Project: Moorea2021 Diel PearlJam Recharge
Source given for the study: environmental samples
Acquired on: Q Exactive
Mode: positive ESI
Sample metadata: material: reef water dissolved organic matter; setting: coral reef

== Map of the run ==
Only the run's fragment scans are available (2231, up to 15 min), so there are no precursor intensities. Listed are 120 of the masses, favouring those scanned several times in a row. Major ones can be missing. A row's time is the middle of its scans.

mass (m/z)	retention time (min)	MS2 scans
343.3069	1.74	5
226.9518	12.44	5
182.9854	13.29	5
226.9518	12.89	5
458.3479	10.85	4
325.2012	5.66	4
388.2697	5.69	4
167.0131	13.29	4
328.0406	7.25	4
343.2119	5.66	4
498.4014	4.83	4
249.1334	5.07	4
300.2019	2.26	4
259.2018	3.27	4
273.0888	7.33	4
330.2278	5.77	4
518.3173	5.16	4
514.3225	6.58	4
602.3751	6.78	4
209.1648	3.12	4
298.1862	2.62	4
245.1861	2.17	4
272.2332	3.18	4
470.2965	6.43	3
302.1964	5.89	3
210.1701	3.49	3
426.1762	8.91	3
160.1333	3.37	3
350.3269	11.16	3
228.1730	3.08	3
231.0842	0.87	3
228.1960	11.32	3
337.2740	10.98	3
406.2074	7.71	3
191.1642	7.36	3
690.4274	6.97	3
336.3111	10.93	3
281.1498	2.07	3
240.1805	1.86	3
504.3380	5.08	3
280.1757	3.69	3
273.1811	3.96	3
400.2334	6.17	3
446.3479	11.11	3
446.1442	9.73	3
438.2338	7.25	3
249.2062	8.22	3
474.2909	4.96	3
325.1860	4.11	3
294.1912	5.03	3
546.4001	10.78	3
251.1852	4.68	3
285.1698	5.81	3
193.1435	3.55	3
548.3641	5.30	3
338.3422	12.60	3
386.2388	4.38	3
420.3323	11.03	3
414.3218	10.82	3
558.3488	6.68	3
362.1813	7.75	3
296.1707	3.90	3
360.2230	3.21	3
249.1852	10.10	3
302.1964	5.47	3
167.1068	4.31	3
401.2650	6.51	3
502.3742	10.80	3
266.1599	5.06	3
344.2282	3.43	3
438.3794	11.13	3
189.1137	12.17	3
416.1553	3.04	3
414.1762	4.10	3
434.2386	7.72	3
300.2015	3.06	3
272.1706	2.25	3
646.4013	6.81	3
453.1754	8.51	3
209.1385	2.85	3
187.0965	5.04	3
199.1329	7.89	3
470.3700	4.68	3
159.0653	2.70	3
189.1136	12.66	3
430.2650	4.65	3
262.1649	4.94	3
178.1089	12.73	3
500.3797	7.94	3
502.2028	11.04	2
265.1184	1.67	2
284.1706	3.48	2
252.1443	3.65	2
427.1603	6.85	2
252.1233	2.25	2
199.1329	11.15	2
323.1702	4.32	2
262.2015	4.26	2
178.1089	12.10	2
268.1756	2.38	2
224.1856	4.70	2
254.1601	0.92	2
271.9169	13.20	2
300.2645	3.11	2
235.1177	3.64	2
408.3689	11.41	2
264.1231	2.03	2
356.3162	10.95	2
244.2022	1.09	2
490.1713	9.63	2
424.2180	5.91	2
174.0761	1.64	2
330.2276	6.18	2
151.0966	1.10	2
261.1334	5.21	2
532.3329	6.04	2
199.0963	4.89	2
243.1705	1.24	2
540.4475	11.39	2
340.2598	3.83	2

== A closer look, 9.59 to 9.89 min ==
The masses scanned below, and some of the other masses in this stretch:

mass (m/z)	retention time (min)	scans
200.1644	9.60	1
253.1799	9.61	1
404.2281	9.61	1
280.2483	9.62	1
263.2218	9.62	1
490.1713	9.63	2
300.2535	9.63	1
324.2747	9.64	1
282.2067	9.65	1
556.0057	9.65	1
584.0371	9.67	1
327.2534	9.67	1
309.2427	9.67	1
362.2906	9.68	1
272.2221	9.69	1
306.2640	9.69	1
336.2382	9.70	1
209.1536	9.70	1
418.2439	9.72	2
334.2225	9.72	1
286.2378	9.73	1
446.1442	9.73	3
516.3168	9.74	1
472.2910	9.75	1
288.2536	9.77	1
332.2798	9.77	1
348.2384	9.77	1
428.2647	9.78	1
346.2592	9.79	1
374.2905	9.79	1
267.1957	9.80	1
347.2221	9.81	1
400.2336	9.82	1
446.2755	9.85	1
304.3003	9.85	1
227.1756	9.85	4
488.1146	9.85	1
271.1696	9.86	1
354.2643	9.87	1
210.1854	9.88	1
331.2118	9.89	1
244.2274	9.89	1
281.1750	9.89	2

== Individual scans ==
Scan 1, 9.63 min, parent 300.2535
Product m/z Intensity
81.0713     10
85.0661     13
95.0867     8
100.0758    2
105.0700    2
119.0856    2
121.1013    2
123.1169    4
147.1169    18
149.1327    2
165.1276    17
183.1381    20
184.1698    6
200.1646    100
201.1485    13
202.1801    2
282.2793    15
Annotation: Best ion formula, uncertain: C17H34NO3+.
Assigned peaks:
147.1169 = C11H15+
165.1276 = C11H17O+
183.1381 = C11H19O2+
184.1698 = C11H22NO+
200.1646 = C11H22NO2+
201.1485 = C11H21O3+

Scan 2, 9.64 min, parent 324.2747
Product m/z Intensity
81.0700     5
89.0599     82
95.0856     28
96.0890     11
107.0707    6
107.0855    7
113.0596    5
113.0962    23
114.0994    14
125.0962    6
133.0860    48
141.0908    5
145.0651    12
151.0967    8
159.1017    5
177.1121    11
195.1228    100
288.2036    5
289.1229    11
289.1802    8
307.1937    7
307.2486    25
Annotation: Precursor loses NH3 to 307.2486. Small ions: 151.0967 C6H15O4+, 113.0962 C7H13O+, 107.0855 C8H11+, 107.0707 C4H11O3+, 95.0856 C7H11+, 89.0599 C4H9O2+, 81.0700 C6H9+. No formula scored well. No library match.

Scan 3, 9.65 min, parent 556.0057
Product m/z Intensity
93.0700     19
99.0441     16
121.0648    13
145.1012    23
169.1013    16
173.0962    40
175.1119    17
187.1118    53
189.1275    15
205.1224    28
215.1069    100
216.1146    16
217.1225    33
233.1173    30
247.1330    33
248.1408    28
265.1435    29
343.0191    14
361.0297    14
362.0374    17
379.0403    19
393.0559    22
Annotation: Small ions: 169.1013 C13H13+, 145.1012 C11H13+, 121.0648 C8H9O+, 99.0441 C5H7O2+, 93.0700 C7H9+. No formula scored well. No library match.

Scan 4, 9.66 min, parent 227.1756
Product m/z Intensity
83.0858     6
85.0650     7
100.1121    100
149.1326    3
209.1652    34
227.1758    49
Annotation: Composition C12H23N2O2+; not identified further.
Assigned peaks:
83.0858 = C6H11+
85.0650 = C5H9O+
100.1121 = C6H14N+
209.1652 = C12H21N2O+
227.1758 = C12H23N2O2+ precursor

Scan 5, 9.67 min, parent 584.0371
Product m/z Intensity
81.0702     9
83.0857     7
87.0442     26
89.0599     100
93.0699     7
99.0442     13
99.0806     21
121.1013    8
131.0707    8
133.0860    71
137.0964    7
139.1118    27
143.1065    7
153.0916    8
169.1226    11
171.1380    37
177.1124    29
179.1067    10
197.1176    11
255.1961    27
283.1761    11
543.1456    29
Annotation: Small ions: 171.1380 C10H19O2+, 169.1226 C10H17O2+, 153.0916 C9H13O2+, 143.1065 C8H15O2+, 139.1118 C9H15O+, 137.0964 C9H13O+, 133.0860 C6H13O3+, 131.0707 C6H11O3+, 121.1013 C9H13+, 99.0806 C6H11O+, 99.0442 C5H7O2+, 93.0699 C7H9+, 89.0599 C4H9O2+, 87.0442 C4H7O2+, 83.0857 C6H11+, 81.0702 C6H9+. No formula scored well. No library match.

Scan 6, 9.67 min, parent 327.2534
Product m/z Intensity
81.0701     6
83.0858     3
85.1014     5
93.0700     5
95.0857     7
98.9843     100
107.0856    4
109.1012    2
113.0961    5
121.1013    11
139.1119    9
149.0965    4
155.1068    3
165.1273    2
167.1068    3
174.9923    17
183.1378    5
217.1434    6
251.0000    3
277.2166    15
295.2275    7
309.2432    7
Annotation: C19H35O4+; most likely C19H34O4 as [M+H]+. No structure assigned. Much of the strong signal is not assigned to this ion.

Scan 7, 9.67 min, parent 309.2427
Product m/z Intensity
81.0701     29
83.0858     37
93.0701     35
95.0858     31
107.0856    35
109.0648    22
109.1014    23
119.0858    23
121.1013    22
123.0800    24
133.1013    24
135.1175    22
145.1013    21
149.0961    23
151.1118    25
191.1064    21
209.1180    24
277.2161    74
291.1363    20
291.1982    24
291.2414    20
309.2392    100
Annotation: Precursor loses CH4O to 277.2161. Ranked ion formulas (unconfirmed): C19H33O3+ 0.77. If C19H33O3+: assigned product ions: 277.2161 C18H29O2+, 209.1180 C12H17O3+, 151.1118 C10H15O+, 149.0961 C10H13O+, 145.1013 C11H13+, 135.1175 C10H15+, 133.1013 C10H13+, 123.0800 C8H11O+, 121.1013 C9H13+, 119.0858 C9H11+, 109.1014 C8H13+, 109.0648 C7H9O+, 107.0856 C8H11+, 95.0858 C7H11+, 93.0701 C7H9+, 83.0858 C6H11+, 81.0701 C6H9+. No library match. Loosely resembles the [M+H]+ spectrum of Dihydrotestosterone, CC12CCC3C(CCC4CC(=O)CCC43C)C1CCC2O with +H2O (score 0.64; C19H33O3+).

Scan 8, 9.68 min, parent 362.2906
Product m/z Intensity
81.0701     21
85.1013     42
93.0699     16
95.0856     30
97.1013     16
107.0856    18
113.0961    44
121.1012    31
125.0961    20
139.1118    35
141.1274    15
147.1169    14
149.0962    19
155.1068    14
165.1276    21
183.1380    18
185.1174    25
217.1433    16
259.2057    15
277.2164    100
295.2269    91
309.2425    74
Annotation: A weak lead: FA 18:1;O3 methyl ester, C19H36O5, [M+NH4]+.
Assigned peaks:
81.0701 = C6H9+
85.1013 = C6H13+
93.0699 = C7H9+
95.0856 = C7H11+
97.1013 = C7H13+
107.0856 = C8H11+
113.0961 = C7H13O+
121.1012 = C9H13+
125.0961 = C8H13O+
139.1118 = C9H15O+
141.1274 = C9H17O+
147.1169 = C11H15+
149.0962 = C10H13O+
155.1068 = C9H15O2+
165.1276 = C11H17O+
183.1380 = C11H19O2+
185.1174 = C10H17O3+
217.1433 = C11H21O4+
259.2057 = C18H27O+
277.2164 = C18H29O2+
295.2269 = C18H31O3+
309.2425 = C19H33O3+

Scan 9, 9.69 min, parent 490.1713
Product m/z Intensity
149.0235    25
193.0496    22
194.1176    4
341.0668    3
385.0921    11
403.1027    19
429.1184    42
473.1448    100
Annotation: C24H28NO10+; most likely C24H24O10 as [M+NH4]+. No structure assigned.
Assigned peaks:
149.0235 = C8H5O3+
193.0496 = C10H9O4+
194.1176 = C11H16NO2+
385.0921 = C20H17O8+
403.1027 = C20H19O9+
429.1184 = C22H21O9+
473.1448 = C24H25O10+
Ranked candidates for C24H24O10 [M+NH4]+:
0.22 O=C1OCCOCCOC(=O)c2ccc(cc2)C(=O)OCCOCCOC(=O)c2ccc1cc2
0.13 O=C1OCCOCCOC(=O)c2cccc(c2)C(=O)OCCOCCOC(=O)c2cccc1c2
0.05 O=C1OCCOCCOC(=O)c2ccccc2C(=O)OCCOCCOC(=O)c2ccccc21
0.60 not listed

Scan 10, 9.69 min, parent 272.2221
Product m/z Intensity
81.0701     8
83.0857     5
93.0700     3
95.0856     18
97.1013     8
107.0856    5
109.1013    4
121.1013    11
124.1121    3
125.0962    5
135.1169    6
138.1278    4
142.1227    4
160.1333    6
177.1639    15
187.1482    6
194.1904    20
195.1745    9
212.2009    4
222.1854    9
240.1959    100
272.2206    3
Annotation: Composition C15H30NO3+; not identified further.
Assigned peaks:
81.0701 = C6H9+
83.0857 = C6H11+
95.0856 = C7H11+
97.1013 = C7H13+
107.0856 = C8H11+
109.1013 = C8H13+
121.1013 = C9H13+
125.0962 = C8H13O+
135.1169 = C10H15+
142.1227 = C8H16NO+
160.1333 = C8H18NO2+
177.1639 = C13H21+
187.1482 = C14H19+
194.1904 = C13H24N+
195.1745 = C13H23O+
222.1854 = C14H24NO+
240.1959 = C14H26NO2+
272.2206 = C15H30NO3+ precursor

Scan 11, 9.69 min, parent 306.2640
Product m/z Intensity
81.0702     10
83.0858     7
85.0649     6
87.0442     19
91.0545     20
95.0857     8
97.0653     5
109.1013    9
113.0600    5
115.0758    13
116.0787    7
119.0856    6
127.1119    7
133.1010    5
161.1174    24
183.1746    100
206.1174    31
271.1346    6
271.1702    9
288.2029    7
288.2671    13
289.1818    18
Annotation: Best ion formula, uncertain: C16H36NO4+. This ion alone may not settle the call. Much of the strong signal is not assigned to this ion.

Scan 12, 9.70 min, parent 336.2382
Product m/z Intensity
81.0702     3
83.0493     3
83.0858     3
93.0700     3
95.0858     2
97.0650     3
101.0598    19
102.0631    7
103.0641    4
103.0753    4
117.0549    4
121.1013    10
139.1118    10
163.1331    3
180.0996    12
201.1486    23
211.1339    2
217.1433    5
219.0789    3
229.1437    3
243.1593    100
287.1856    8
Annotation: Tentatively bis(2-methoxyethyl) decanedioate, COCCOC(=O)CCCCCCCCC(=O)OCCOC or a related isomer (C16H30O6, [M+NH4]+). Class: Fatty Acyls.
Assigned peaks:
101.0598 = C5H9O2+
121.1013 = C9H13+
139.1118 = C9H15O+
201.1486 = C11H21O3+
217.1433 = C11H21O4+
243.1593 = C13H23O4+
287.1856 = C15H27O5+
Ranked candidates for C16H30O6 [M+NH4]+:
0.35 bis(2-methoxyethyl) decanedioate, COCCOC(=O)CCCCCCCCC(=O)OCCOC
0.65 not listed

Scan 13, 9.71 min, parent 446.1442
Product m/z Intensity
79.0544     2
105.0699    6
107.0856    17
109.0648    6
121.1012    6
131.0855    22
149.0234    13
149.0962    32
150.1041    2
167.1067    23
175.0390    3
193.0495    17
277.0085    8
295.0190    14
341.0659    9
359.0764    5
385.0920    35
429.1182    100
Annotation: Best ion formula, uncertain: C22H24NO9+.
Assigned peaks:
105.0699 = C8H9+
107.0856 = C8H11+
109.0648 = C7H9O+
121.1012 = C9H13+
131.0855 = C10H11+
149.0234 = C8H5O3+
149.0962 = C10H13O+
167.1067 = C10H15O2+
193.0495 = C10H9O4+
341.0659 = C18H13O7+
359.0764 = C18H15O8+
385.0920 = C20H17O8+
429.1182 = C22H21O9+
Ranked candidates for C22H20O9 [M+NH4]+:
0.21 O=C1OCCOCCOC(=O)c2ccc(cc2)C(=O)OCCOC(=O)c2ccc1cc2
0.08 O=C1OCCOCCOC(=O)c2cccc(c2)C(=O)OCCOC(=O)c2cccc1c2
0.03 O=C1OCCOCCOC(=O)c2ccccc2C(=O)OCCOC(=O)c2ccccc21
0.68 not listed

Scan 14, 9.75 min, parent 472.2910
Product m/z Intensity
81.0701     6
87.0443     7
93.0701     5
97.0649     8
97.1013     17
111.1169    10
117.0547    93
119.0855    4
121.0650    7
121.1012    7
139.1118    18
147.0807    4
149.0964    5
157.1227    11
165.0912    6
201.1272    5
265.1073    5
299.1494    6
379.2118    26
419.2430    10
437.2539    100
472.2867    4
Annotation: C24H42NO8+; most likely C24H38O8 as [M+NH4]+. No structure assigned.
Assigned peaks:
81.0701 = C6H9+
87.0443 = C4H7O2+
93.0701 = C7H9+
97.0649 = C6H9O+
97.1013 = C7H13+
111.1169 = C8H15+
117.0547 = C5H9O3+
119.0855 = C9H11+
121.0650 = C8H9O+
121.1012 = C9H13+
139.1118 = C9H15O+
147.0807 = C10H11O+
149.0964 = C10H13O+
157.1227 = C9H17O2+
165.0912 = C10H13O2+
201.1272 = C14H17O+
299.1494 = C15H23O6+
379.2118 = C21H31O6+
419.2430 = C24H35O6+
437.2539 = C24H37O7+
472.2867 = C24H42NO8+ precursor

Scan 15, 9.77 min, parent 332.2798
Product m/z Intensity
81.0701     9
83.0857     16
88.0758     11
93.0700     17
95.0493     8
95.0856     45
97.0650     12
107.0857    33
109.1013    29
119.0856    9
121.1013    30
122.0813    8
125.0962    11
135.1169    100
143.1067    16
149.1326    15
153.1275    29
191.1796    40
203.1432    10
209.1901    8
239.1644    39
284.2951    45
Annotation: C18H38NO4+; most likely C18H34O4 as [M+NH4]+. No structure assigned.
Assigned peaks:
81.0701 = C6H9+
83.0857 = C6H11+
93.0700 = C7H9+
95.0493 = C6H7O+
95.0856 = C7H11+
97.0650 = C6H9O+
107.0857 = C8H11+
109.1013 = C8H13+
119.0856 = C9H11+
121.1013 = C9H13+
125.0962 = C8H13O+
135.1169 = C10H15+
143.1067 = C8H15O2+
149.1326 = C11H17+
153.1275 = C10H17O+

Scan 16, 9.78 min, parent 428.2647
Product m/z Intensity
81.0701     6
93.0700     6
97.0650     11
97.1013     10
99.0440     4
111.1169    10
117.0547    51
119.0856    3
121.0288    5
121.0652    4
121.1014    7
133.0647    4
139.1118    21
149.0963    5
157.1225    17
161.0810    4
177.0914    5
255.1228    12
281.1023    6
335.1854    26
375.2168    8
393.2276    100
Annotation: C22H38NO7+; most likely C22H34O7 as [M+NH4]+. No structure assigned.
Assigned peaks:
81.0701 = C6H9+
93.0700 = C7H9+
97.0650 = C6H9O+
97.1013 = C7H13+
99.0440 = C5H7O2+
111.1169 = C8H15+
117.0547 = C5H9O3+
121.0288 = C7H5O2+
121.1014 = C9H13+
133.0647 = C9H9O+
139.1118 = C9H15O+
149.0963 = C10H13O+
157.1225 = C9H17O2+
177.0914 = C11H13O2+
255.1228 = C13H19O5+
335.1854 = C19H27O5+
375.2168 = C22H31O5+
393.2276 = C22H33O6+

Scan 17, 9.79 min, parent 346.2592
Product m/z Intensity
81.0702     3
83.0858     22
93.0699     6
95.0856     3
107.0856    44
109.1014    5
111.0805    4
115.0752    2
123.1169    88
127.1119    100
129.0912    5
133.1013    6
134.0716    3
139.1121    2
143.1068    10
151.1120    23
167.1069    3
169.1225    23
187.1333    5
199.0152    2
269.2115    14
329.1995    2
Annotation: C18H36NO5+; most likely C18H32O5 as [M+NH4]+. No structure assigned.
Assigned peaks:
83.0858 = C6H11+
93.0699 = C7H9+
107.0856 = C8H11+
109.1014 = C8H13+
111.0805 = C7H11O+
123.1169 = C9H15+
127.1119 = C8H15O+
129.0912 = C7H13O2+
133.1013 = C10H13+
143.1068 = C8H15O2+
151.1120 = C10H15O+
169.1225 = C10H17O2+
187.1333 = C10H19O3+
269.2115 = C16H29O3+

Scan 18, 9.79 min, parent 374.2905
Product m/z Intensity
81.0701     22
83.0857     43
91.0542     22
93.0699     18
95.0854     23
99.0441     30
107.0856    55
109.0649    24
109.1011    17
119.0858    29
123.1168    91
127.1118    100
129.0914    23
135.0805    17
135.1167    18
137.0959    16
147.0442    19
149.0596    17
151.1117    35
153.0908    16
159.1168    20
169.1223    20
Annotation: Composition C20H40NO5+; not identified further.
Assigned peaks:
81.0701 = C6H9+
83.0857 = C6H11+
91.0542 = C7H7+
93.0699 = C7H9+
95.0854 = C7H11+
99.0441 = C5H7O2+
107.0856 = C8H11+
109.0649 = C7H9O+
109.1011 = C8H13+
119.0858 = C9H11+
123.1168 = C9H15+
127.1118 = C8H15O+
129.0914 = C7H13O2+
135.0805 = C9H11O+
135.1167 = C10H15+
137.0959 = C9H13O+
147.0442 = C9H7O2+
149.0596 = C9H9O2+
151.1117 = C10H15O+
153.0908 = C9H13O2+
159.1168 = C12H15+
169.1223 = C10H17O2+

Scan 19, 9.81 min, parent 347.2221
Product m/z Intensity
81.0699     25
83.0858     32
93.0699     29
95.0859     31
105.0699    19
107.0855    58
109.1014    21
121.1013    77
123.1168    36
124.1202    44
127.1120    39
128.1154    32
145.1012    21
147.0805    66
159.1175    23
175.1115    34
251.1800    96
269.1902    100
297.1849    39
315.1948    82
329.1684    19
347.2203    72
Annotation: C21H31O4+; most likely C21H30O4 as [M+H]+. No structure assigned.
Assigned peaks:
81.0699 = C6H9+
83.0858 = C6H11+
93.0699 = C7H9+
95.0859 = C7H11+
105.0699 = C8H9+
107.0855 = C8H11+
109.1014 = C8H13+
121.1013 = C9H13+
123.1168 = C9H15+
127.1120 = C8H15O+
145.1012 = C11H13+
147.0805 = C10H11O+
159.1175 = C12H15+
175.1115 = C12H15O+
251.1800 = C19H23+
269.1902 = C19H25O+
297.1849 = C20H25O2+
347.2203 = C21H31O4+ precursor

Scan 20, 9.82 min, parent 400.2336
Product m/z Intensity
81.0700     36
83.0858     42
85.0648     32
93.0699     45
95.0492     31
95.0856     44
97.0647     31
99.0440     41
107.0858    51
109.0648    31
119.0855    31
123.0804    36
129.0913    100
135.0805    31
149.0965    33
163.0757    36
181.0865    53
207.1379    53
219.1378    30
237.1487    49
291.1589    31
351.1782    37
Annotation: C20H34NO7+; most likely C20H30O7 as [M+NH4]+. No structure assigned.
Assigned peaks:
81.0700 = C6H9+
83.0858 = C6H11+
85.0648 = C5H9O+
93.0699 = C7H9+
95.0492 = C6H7O+
95.0856 = C7H11+
97.0647 = C6H9O+
99.0440 = C5H7O2+
107.0858 = C8H11+
109.0648 = C7H9O+
119.0855 = C9H11+
123.0804 = C8H11O+
129.0913 = C7H13O2+
135.0805 = C9H11O+
149.0965 = C10H13O+
163.0757 = C10H11O2+
181.0865 = C10H13O3+
207.1379 = C13H19O2+
219.1378 = C14H19O2+
237.1487 = C14H21O3+
291.1589 = C17H23O4+

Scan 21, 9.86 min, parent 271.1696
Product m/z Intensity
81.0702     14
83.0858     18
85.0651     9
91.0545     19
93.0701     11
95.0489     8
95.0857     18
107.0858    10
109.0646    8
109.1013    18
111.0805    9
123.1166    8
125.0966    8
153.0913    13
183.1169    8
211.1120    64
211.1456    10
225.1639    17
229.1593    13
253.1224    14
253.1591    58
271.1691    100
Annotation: Composition C18H23O2+; not identified further.
Assigned peaks:
81.0702 = C6H9+
83.0858 = C6H11+
85.0651 = C5H9O+
91.0545 = C7H7+
93.0701 = C7H9+
95.0489 = C6H7O+
95.0857 = C7H11+
107.0858 = C8H11+
109.0646 = C7H9O+
109.1013 = C8H13+
111.0805 = C7H11O+
123.1166 = C9H15+
125.0966 = C8H13O+
153.0913 = C9H13O2+
183.1169 = C14H15+
211.1120 = C15H15O+
225.1639 = C17H21+
229.1593 = C16H21O+
253.1591 = C18H21O+
271.1691 = C18H23O2+ precursor

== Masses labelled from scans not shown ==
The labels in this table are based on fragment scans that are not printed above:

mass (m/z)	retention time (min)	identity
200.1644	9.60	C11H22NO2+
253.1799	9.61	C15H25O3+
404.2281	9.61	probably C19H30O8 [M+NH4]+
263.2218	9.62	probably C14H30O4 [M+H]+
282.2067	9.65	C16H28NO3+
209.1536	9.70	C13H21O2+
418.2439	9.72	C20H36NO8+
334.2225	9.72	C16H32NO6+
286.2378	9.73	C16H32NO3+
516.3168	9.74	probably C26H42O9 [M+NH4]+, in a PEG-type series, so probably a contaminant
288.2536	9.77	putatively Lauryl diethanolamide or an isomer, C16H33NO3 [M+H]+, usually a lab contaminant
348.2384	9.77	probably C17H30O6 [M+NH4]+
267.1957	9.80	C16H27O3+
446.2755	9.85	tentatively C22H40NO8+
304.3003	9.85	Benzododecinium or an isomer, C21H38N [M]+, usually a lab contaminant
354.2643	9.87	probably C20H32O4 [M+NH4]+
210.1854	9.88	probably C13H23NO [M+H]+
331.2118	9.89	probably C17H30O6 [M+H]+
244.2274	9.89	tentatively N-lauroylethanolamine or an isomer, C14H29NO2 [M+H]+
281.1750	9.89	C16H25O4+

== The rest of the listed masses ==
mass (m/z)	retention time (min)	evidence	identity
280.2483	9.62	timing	probably [M+NH4]+ of the molecule that gives 263.2218 (C14H30O4)
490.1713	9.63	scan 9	probably C24H24O10 [M+NH4]+
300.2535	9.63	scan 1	tentatively C17H34NO3+
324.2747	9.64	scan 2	not assigned
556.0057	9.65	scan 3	not assigned
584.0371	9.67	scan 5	not assigned
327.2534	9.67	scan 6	probably C19H34O4 [M+H]+ (the spectrum may be mixed)
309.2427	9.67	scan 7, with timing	probably [M+H-2H2O]+ of the molecule that gives 362.2906 (tentatively FA 18:1;O3 methyl ester)
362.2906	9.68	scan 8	tentatively FA 18:1;O3 methyl ester, C19H36O5 [M+NH4]+
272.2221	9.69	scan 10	C15H30NO3+
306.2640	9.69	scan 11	tentatively C16H36NO4+ (the spectrum may be mixed)
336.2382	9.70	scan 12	tentatively bis(2-methoxyethyl) decanedioate or an isomer, C16H30O6 [M+NH4]+
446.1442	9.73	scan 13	tentatively C22H24NO9+
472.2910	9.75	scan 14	probably C24H38O8 [M+NH4]+, in a PEG-type series, so probably a contaminant
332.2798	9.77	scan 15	probably C18H34O4 [M+NH4]+
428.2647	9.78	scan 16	probably C22H34O7 [M+NH4]+, in a PEG-type series, so probably a contaminant
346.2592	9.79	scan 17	probably C18H32O5 [M+NH4]+
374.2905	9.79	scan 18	C20H40NO5+
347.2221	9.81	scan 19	probably C21H30O4 [M+H]+
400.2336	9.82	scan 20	probably C20H30O7 [M+NH4]+
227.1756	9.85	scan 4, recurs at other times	C12H23N2O2+ (perhaps background, or a peak's tail)
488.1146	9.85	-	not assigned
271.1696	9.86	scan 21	C18H23O2+

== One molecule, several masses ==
- At 9.62 min, 2 masses probably come from one molecule, C14H30O4: 263.2218 [M+H]+ and 280.2483 [M+NH4]+.
- At 9.68 min, 2 masses probably come from one molecule, tentatively FA 18:1;O3 methyl ester (C19H36O5): 362.2906 [M+NH4]+ and 309.2427 [M+H-2H2O]+.